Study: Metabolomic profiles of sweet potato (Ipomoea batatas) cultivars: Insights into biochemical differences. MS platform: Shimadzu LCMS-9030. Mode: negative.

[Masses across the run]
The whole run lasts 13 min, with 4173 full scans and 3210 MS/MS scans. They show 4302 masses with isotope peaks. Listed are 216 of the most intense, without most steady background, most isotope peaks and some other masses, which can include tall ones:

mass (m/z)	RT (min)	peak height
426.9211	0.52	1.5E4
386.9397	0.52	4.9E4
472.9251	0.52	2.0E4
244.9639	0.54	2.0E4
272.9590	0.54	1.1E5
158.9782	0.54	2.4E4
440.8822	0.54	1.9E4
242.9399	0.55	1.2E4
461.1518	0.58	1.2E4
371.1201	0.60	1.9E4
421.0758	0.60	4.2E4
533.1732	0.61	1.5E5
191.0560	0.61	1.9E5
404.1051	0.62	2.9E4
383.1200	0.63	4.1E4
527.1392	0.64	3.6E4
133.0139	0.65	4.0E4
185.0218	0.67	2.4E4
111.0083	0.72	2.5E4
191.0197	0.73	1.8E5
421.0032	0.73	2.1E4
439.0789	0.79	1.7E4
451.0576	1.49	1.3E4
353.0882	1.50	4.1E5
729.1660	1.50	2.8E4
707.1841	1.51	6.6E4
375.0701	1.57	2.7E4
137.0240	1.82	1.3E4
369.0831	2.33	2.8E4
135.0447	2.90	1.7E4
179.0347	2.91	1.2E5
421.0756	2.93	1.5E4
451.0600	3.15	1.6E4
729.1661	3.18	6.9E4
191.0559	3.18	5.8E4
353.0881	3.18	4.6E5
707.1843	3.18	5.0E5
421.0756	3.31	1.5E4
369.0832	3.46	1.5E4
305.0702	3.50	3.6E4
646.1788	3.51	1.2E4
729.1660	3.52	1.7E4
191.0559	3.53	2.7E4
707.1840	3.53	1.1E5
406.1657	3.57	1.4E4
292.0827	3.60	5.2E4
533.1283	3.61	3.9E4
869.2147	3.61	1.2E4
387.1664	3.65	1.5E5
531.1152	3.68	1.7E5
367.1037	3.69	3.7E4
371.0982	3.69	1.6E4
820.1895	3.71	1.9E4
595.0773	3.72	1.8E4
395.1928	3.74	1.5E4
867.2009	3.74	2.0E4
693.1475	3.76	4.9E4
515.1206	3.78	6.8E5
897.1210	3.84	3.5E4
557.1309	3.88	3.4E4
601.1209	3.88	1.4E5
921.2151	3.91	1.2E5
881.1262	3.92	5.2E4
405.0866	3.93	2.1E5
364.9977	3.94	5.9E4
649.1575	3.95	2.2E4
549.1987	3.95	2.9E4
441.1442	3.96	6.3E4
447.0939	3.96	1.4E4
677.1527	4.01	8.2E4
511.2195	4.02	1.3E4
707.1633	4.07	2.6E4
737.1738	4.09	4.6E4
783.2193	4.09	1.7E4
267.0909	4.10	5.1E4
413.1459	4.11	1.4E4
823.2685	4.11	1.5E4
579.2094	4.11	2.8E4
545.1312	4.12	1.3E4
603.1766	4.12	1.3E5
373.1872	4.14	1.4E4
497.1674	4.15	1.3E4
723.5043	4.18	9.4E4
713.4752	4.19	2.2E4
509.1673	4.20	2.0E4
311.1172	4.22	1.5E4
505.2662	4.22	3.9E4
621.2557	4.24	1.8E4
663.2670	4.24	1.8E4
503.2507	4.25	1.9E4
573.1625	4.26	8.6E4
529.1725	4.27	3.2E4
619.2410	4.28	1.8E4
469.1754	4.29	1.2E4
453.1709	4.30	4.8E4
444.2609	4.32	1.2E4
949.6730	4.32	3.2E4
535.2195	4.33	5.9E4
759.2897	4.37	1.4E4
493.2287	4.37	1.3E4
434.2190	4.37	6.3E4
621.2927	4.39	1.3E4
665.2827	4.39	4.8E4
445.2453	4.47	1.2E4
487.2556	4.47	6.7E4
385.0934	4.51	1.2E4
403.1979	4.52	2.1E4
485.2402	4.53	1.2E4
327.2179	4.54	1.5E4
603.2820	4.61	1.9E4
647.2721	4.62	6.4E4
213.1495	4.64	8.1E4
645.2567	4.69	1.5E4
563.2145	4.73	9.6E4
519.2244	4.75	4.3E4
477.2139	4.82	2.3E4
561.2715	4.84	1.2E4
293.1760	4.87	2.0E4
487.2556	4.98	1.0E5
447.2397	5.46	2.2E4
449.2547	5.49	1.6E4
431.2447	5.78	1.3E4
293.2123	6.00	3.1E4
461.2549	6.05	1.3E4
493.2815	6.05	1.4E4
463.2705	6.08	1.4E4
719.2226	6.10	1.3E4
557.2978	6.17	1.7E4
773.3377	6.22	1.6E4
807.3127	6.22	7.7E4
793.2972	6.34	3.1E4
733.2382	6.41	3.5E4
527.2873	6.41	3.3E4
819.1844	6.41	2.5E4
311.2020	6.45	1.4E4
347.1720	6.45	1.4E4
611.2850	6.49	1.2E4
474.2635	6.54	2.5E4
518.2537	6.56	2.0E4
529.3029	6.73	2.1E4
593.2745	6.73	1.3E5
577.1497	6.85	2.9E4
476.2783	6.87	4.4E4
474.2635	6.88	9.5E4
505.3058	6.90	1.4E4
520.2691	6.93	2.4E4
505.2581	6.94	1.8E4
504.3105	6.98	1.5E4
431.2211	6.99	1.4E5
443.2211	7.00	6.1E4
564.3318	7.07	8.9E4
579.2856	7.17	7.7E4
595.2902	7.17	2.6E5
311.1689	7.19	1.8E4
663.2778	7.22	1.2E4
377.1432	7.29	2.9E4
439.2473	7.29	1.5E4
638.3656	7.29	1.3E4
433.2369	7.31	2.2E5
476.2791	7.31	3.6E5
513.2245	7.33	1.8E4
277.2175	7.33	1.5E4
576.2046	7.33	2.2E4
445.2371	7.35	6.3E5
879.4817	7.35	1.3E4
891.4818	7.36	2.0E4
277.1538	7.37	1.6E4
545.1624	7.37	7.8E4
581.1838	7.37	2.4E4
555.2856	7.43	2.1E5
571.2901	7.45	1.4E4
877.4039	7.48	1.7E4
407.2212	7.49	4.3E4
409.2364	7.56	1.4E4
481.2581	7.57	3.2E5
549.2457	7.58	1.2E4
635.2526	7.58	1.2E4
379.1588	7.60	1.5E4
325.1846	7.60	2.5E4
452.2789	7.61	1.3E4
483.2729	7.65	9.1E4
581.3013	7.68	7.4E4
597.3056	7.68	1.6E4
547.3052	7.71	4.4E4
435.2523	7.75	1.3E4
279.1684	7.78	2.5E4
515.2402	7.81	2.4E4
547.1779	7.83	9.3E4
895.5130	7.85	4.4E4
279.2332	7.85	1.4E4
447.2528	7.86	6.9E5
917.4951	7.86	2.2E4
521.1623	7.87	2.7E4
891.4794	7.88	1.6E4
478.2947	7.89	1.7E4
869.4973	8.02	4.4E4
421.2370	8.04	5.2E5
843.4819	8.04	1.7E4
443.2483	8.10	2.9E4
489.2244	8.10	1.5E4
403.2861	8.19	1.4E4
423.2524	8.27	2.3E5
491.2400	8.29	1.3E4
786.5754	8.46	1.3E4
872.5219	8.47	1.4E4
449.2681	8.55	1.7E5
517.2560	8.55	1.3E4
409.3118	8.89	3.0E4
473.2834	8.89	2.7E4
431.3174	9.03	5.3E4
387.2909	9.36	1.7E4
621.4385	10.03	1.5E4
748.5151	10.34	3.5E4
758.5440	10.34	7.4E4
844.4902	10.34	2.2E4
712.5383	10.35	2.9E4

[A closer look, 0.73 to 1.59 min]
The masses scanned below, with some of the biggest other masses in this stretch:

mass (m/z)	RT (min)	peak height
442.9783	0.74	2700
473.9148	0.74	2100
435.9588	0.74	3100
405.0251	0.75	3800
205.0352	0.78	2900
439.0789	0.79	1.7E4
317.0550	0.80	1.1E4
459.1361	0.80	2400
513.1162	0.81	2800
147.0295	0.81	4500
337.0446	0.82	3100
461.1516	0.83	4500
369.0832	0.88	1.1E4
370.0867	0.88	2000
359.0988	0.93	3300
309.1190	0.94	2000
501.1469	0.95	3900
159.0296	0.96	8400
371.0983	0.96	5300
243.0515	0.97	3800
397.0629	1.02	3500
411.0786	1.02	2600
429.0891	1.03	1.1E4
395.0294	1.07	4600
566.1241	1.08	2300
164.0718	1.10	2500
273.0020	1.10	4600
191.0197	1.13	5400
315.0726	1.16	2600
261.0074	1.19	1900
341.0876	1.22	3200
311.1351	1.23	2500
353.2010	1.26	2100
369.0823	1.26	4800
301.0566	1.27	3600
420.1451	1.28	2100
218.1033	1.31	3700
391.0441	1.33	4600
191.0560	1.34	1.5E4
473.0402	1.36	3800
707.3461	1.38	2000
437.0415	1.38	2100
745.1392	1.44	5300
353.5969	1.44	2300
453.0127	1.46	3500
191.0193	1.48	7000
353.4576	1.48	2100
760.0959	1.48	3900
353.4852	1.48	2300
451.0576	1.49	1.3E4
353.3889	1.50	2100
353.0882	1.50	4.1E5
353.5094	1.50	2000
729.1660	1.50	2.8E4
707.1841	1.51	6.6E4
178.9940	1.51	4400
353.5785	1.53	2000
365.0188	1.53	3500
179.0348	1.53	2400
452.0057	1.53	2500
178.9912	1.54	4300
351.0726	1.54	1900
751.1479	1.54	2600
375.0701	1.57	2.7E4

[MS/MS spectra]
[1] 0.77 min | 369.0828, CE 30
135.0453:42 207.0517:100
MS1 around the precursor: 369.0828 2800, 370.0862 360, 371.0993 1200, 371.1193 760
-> Ion C16H17O10-, likely [M-H]- of C16H18O10; structure open. (p = 0.83).
Candidates for C16H18O10 [M-H]-, with the chance of each:
  O=C(C=Cc1ccc(O)c(O)c1)OC1CC(O)(C(=O)O)C(O)C(O)C1O, p=0.21
  O=C(C=Cc1ccc(O)c(O)c1)OC1C(O)C(O)CC(O)(C(=O)O)C1O (in silico), p=0.09
  something else, p=0.70

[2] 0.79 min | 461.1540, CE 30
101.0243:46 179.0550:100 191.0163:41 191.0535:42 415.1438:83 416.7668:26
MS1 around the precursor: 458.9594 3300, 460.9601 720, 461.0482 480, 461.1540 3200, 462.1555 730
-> Peaks explained: 415.1438 C15H27O13-, 179.0550 C6H11O6-, 101.0243 C4H5O3-. Ion formula C16H29O15-; adduct and structure open. (p = 0.96)

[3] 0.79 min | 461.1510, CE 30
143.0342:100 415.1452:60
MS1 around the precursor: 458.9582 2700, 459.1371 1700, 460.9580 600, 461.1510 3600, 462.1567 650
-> Precursor loses CH2O2 to 415.1452. Best ion formula, uncertain: C16H29O15-. A better scan would help confirm this. (p = 0.83)

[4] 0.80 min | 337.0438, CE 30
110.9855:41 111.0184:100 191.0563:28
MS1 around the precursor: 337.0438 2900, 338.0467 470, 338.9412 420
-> Ion formula C10H14N2O9P-; adduct and structure open. A better scan would help confirm this.

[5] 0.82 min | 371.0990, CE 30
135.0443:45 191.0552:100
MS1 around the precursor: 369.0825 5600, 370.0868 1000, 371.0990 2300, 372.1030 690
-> Ion C16H19O10-, likely [M-H]- of C16H20O10; structure open. (p = 0.94). Likely class: Organooxygen compounds.
Candidates for C16H20O10 [M-H]-, with the chance of each:
  O=C(CC(O)c1ccc(O)c(O)c1)OC1CC(O)(C(=O)O)CC(O)C1O, p=0.25
  O=C(O)C(Cc1ccc(O)c(O)c1)OC1CC(O)(C(=O)O)CC(O)C1O, p=0.03
  something else, p=0.72

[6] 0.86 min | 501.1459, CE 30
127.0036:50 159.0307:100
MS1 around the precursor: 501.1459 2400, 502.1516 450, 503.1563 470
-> Best ion formula, uncertain: C18H29O16-. A better scan would help confirm this.

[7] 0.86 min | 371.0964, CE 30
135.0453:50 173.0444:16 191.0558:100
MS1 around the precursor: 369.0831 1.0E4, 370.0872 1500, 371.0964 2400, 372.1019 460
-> Ion C16H19O10-, likely [M-H]- of C16H20O10; structure open. (p = 0.94). Likely class: Organooxygen compounds.
Candidates for C16H20O10 [M-H]-, with the chance of each:
  O=C(CC(O)c1ccc(O)c(O)c1)OC1CC(O)(C(=O)O)CC(O)C1O, p=0.25
  O=C(O)C(Cc1ccc(O)c(O)c1)OC1CC(O)(C(=O)O)CC(O)C1O, p=0.03
  something else, p=0.72

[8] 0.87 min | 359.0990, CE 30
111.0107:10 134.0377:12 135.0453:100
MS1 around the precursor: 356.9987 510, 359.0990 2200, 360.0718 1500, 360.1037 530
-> Best ion formula, uncertain: C15H19O10-. (p = 0.83)

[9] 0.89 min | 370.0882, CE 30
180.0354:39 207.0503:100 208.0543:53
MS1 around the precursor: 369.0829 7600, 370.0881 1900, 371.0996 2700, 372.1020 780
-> Ion C16H17O10-, likely [M-H]- of C16H18O10; structure open. The selected precursor is its M+1 isotope peak. (p = 0.90)

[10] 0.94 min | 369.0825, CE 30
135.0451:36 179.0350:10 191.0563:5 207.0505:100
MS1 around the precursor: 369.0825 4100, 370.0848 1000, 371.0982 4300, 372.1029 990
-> Fragment formulas: 207.0505 C7H11O7-, 191.0563 C7H11O6-, 179.0350 C9H7O4-, 135.0451 C8H7O2-. Ion C16H17O10-, likely [M-H]- of C16H18O10; structure open. (p = 0.83).
Candidates for C16H18O10 [M-H]-, with the chance of each:
  O=C(C=Cc1ccc(O)c(O)c1)OC1CC(O)(C(=O)O)C(O)C(O)C1O, p=0.21
  O=C(C=Cc1ccc(O)c(O)c1)OC1C(O)C(O)CC(O)(C(=O)O)C1O (in silico), p=0.09
  something else, p=0.70

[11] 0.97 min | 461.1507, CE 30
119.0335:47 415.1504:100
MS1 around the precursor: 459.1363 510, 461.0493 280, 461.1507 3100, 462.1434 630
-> Ion formula C16H29O15-; adduct and structure open. A better scan would help confirm this.

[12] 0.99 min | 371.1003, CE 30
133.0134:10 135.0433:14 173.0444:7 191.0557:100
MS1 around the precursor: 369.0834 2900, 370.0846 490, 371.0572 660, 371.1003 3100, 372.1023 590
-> Best ion formula, uncertain: C16H19O10-. (p = 0.60).
Candidates for C16H20O10 [M-H]-, with the chance of each:
  O=C(CC(O)c1ccc(O)c(O)c1)OC1CC(O)(C(=O)O)CC(O)C1O, p=0.13
  something else, p=0.87

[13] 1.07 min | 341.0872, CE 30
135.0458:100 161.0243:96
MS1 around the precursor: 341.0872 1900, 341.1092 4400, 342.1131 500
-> Precursor loses C6H12O6 to 161.0243. Ion C15H17O9-, likely [M-H]- of C15H18O9; structure open. (p = 0.86) Likely class: Cinnamic acids and derivatives. The spectrum may be mixed.
Candidates for C15H18O9 [M-H]-, with the chance of each:
  Caffeic acid hexoside, O=C(C=Cc1ccc(O)c(O)c1)OC1OC(CO)C(O)C(O)C1O, p=0.11
  O=CC(OC(=O)C=Cc1ccc(O)c(O)c1)C(O)C(O)C(O)CO, p=0.04
  something else, p=0.85

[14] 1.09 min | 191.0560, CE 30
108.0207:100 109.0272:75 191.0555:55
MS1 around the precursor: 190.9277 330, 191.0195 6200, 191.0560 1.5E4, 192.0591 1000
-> Tentatively Conduritol, OC1C=CC(O)C(O)C1O (C6H10O4, [M+HCOO]-). A better scan would help confirm this. (p = 0.57).
Candidates for C6H10O4 [M+HCOO]-, with the chance of each:
  Conduritol, OC1C=CC(O)C(O)C1O, p=0.57
  something else, p=0.43

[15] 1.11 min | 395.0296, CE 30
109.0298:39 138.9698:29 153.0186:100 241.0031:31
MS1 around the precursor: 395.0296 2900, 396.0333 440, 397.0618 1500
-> Ion formula C13H15O12S-; adduct and structure open. (p = 0.99)

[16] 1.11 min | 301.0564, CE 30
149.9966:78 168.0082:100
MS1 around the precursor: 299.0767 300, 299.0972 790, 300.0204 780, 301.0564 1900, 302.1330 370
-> Ion formula C12H13O9-; adduct and structure open. A better scan would help confirm this. Much of the strong signal is not assigned to this ion.

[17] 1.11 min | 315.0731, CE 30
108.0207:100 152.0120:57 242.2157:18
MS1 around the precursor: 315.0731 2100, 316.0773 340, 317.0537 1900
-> Likely gentisic acid 5-O-beta-glucoside, O=C(O)c1cc(OC2OC(CO)C(O)C(O)C2O)ccc1O or a close isomer (C13H16O9, [M-H]-). (p = 0.72).
Candidates for C13H16O9 [M-H]-, with the chance of each:
  gentisic acid 5-O-beta-glucoside, O=C(O)c1cc(OC2OC(CO)C(O)C(O)C2O)ccc1O, p=0.18
  2,5-dihydroxybenzoic acid 2-O-glucoside, O=C(O)c1cc(O)ccc1OC1OC(CO)C(O)C(O)C1O, p=0.04
  something else, p=0.78

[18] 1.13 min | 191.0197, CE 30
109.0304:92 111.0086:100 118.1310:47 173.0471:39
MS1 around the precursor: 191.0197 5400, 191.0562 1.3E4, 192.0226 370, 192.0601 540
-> Ion formula C6H7O7-; adduct and structure open. A better scan would help confirm this. The spectrum may be mixed.

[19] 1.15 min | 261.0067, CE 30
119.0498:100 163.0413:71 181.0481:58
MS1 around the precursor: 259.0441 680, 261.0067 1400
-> Precursor loses SO3 to 181.0481. Best ion formula, uncertain: C9H9O7S-. A better scan would help confirm this.

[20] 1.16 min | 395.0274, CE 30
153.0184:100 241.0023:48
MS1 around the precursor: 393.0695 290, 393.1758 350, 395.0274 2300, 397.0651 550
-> Ion formula C13H15O12S-; adduct and structure open. (p = 0.99)

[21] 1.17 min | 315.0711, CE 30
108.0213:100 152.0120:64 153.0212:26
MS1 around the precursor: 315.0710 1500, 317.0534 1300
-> Ion C13H15O9-, likely [M-H]- of C13H16O9; structure open. (p = 0.98). Likely class: Organooxygen compounds.
Candidates for C13H16O9 [M-H]-, with the chance of each:
  gentisic acid 5-O-beta-glucoside, O=C(O)c1cc(OC2OC(CO)C(O)C(O)C2O)ccc1O, p=0.15
  Protocatechuic acid 4-O-beta-glucoside, O=C(O)c1ccc(OC2OC(CO)C(O)C(O)C2O)c(O)c1, p=0.04
  2,3-dihydroxybenzoic acid 3-O-glucoside, O=C(O)c1cccc(OC2OC(CO)C(O)C(O)C2O)c1O, p=0.03
  2,5-dihydroxybenzoic acid 2-O-glucoside, O=C(O)c1cc(O)ccc1OC1OC(CO)C(O)C(O)C1O, p=0.03
  something else, p=0.75

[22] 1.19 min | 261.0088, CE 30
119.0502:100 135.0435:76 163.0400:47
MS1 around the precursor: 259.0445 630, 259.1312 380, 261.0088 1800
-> Best ion formula, uncertain: C9H9O7S-. A better scan would help confirm this. (p = 0.77).
Candidates for C9H10O7S [M-H]-, with the chance of each:
  Dihydro caffeic acid 3-O-sulfate, O=C(O)CCc1ccc(O)c(OS(=O)(=O)O)c1, p=0.09
  Tichocarpol A, O=C(O)C(Cc1ccc(O)cc1)OS(=O)(=O)O, p=0.03
  something else, p=0.88

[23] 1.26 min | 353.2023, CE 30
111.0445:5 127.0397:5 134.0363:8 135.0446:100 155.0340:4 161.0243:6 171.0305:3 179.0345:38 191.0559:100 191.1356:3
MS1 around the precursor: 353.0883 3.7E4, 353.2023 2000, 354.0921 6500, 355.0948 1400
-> Candidate ion formulas, none certain: C16H33O6S-, score 0.10. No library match. The spectrum may be mixed.

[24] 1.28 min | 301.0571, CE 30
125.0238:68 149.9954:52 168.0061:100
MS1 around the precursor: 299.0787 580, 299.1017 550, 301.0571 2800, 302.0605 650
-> Precursor loses C6H8O6 to 125.0238. Ion C12H13O9-, likely [M-H]- of C12H14O9; structure open. (p = 0.98)

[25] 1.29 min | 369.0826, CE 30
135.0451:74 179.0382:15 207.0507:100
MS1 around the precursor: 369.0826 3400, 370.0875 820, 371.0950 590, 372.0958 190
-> Ion C16H17O10-, likely [M-H]- of C16H18O10; structure open. (p = 0.83).
Candidates for C16H18O10 [M-H]-, with the chance of each:
  O=C(C=Cc1ccc(O)c(O)c1)OC1CC(O)(C(=O)O)C(O)C(O)C1O, p=0.21
  O=C(C=Cc1ccc(O)c(O)c1)OC1C(O)C(O)CC(O)(C(=O)O)C1O (in silico), p=0.09
  something else, p=0.70

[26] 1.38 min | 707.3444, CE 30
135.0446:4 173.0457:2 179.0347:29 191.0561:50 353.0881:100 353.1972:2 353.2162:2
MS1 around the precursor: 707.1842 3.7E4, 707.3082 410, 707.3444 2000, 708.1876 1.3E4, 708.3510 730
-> Candidate ion formulas, none certain: C40H51O11-, score 0.35. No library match. The spectrum may be mixed.

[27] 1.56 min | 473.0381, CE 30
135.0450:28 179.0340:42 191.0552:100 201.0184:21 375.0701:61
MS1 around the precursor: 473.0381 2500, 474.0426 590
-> Candidate ion formulas, none certain: C22H17O8S2-, score 0.23. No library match.

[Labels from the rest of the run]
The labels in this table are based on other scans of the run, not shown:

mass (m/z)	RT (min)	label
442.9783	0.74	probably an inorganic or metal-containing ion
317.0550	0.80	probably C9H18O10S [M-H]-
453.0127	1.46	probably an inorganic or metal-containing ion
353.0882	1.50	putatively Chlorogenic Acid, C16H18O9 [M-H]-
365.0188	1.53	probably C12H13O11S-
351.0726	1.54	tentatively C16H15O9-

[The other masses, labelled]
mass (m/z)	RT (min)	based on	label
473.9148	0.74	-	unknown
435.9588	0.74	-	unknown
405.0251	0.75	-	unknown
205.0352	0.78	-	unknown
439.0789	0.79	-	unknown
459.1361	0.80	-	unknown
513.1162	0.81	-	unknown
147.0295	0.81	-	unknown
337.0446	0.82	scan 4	probably C10H14N2O9P-
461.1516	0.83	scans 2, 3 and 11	C16H29O15-
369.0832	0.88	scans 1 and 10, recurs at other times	probably C16H18O10 [M-H]- (perhaps background, or a peak's tail)
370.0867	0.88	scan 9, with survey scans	probably an isotope peak of 369.0832
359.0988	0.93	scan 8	tentatively C15H19O10-
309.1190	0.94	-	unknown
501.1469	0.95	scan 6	tentatively C18H29O16-
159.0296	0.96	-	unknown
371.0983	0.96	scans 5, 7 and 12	probably C16H20O10 [M-H]-
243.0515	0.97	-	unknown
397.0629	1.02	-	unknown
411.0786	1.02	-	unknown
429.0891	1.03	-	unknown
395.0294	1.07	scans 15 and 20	C13H15O12S-
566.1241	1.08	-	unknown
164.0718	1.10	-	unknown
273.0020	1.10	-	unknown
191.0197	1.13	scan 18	probably C6H7O7- (the spectrum may be mixed)
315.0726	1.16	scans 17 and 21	likely gentisic acid 5-O-beta-glucoside or an isomer, C13H16O9 [M-H]-
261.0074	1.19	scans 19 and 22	tentatively C9H9O7S-
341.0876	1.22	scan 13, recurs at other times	probably C15H18O9 [M-H]- (the spectrum may be mixed) (perhaps background, or a peak's tail)
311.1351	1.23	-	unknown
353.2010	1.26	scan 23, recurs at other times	unknown (perhaps background, or a peak's tail)
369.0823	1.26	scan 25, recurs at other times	probably C16H18O10 [M-H]- (perhaps background, or a peak's tail)
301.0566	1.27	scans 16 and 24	probably C12H14O9 [M-H]-
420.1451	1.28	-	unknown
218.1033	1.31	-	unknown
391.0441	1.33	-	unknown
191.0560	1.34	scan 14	tentatively Conduritol, C6H10O4 [M+HCOO]-
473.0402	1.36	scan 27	unknown
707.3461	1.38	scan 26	unknown
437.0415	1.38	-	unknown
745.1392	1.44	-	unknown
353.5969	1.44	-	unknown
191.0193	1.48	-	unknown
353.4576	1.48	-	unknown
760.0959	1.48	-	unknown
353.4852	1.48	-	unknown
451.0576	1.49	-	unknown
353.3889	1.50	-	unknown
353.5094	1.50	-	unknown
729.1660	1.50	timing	probably [2M+Na-2H]- of the molecule that gives 353.0882 (putatively Chlorogenic Acid)
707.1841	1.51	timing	probably [2M-H]- of the molecule that gives 353.0882 (putatively Chlorogenic Acid)
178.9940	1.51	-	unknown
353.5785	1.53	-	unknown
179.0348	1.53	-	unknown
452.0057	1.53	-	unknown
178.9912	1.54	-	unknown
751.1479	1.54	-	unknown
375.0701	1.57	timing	probably [M+Na-2H]- of the molecule that gives 353.0882 (putatively Chlorogenic Acid)

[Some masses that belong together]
- At 1.50 min, 4 masses probably come from one molecule, putatively Chlorogenic Acid (C16H18O9): 353.0882 [M-H]-, 375.0701 [M+Na-2H]-, 707.1841 [2M-H]- and 729.1660 [2M+Na-2H]-.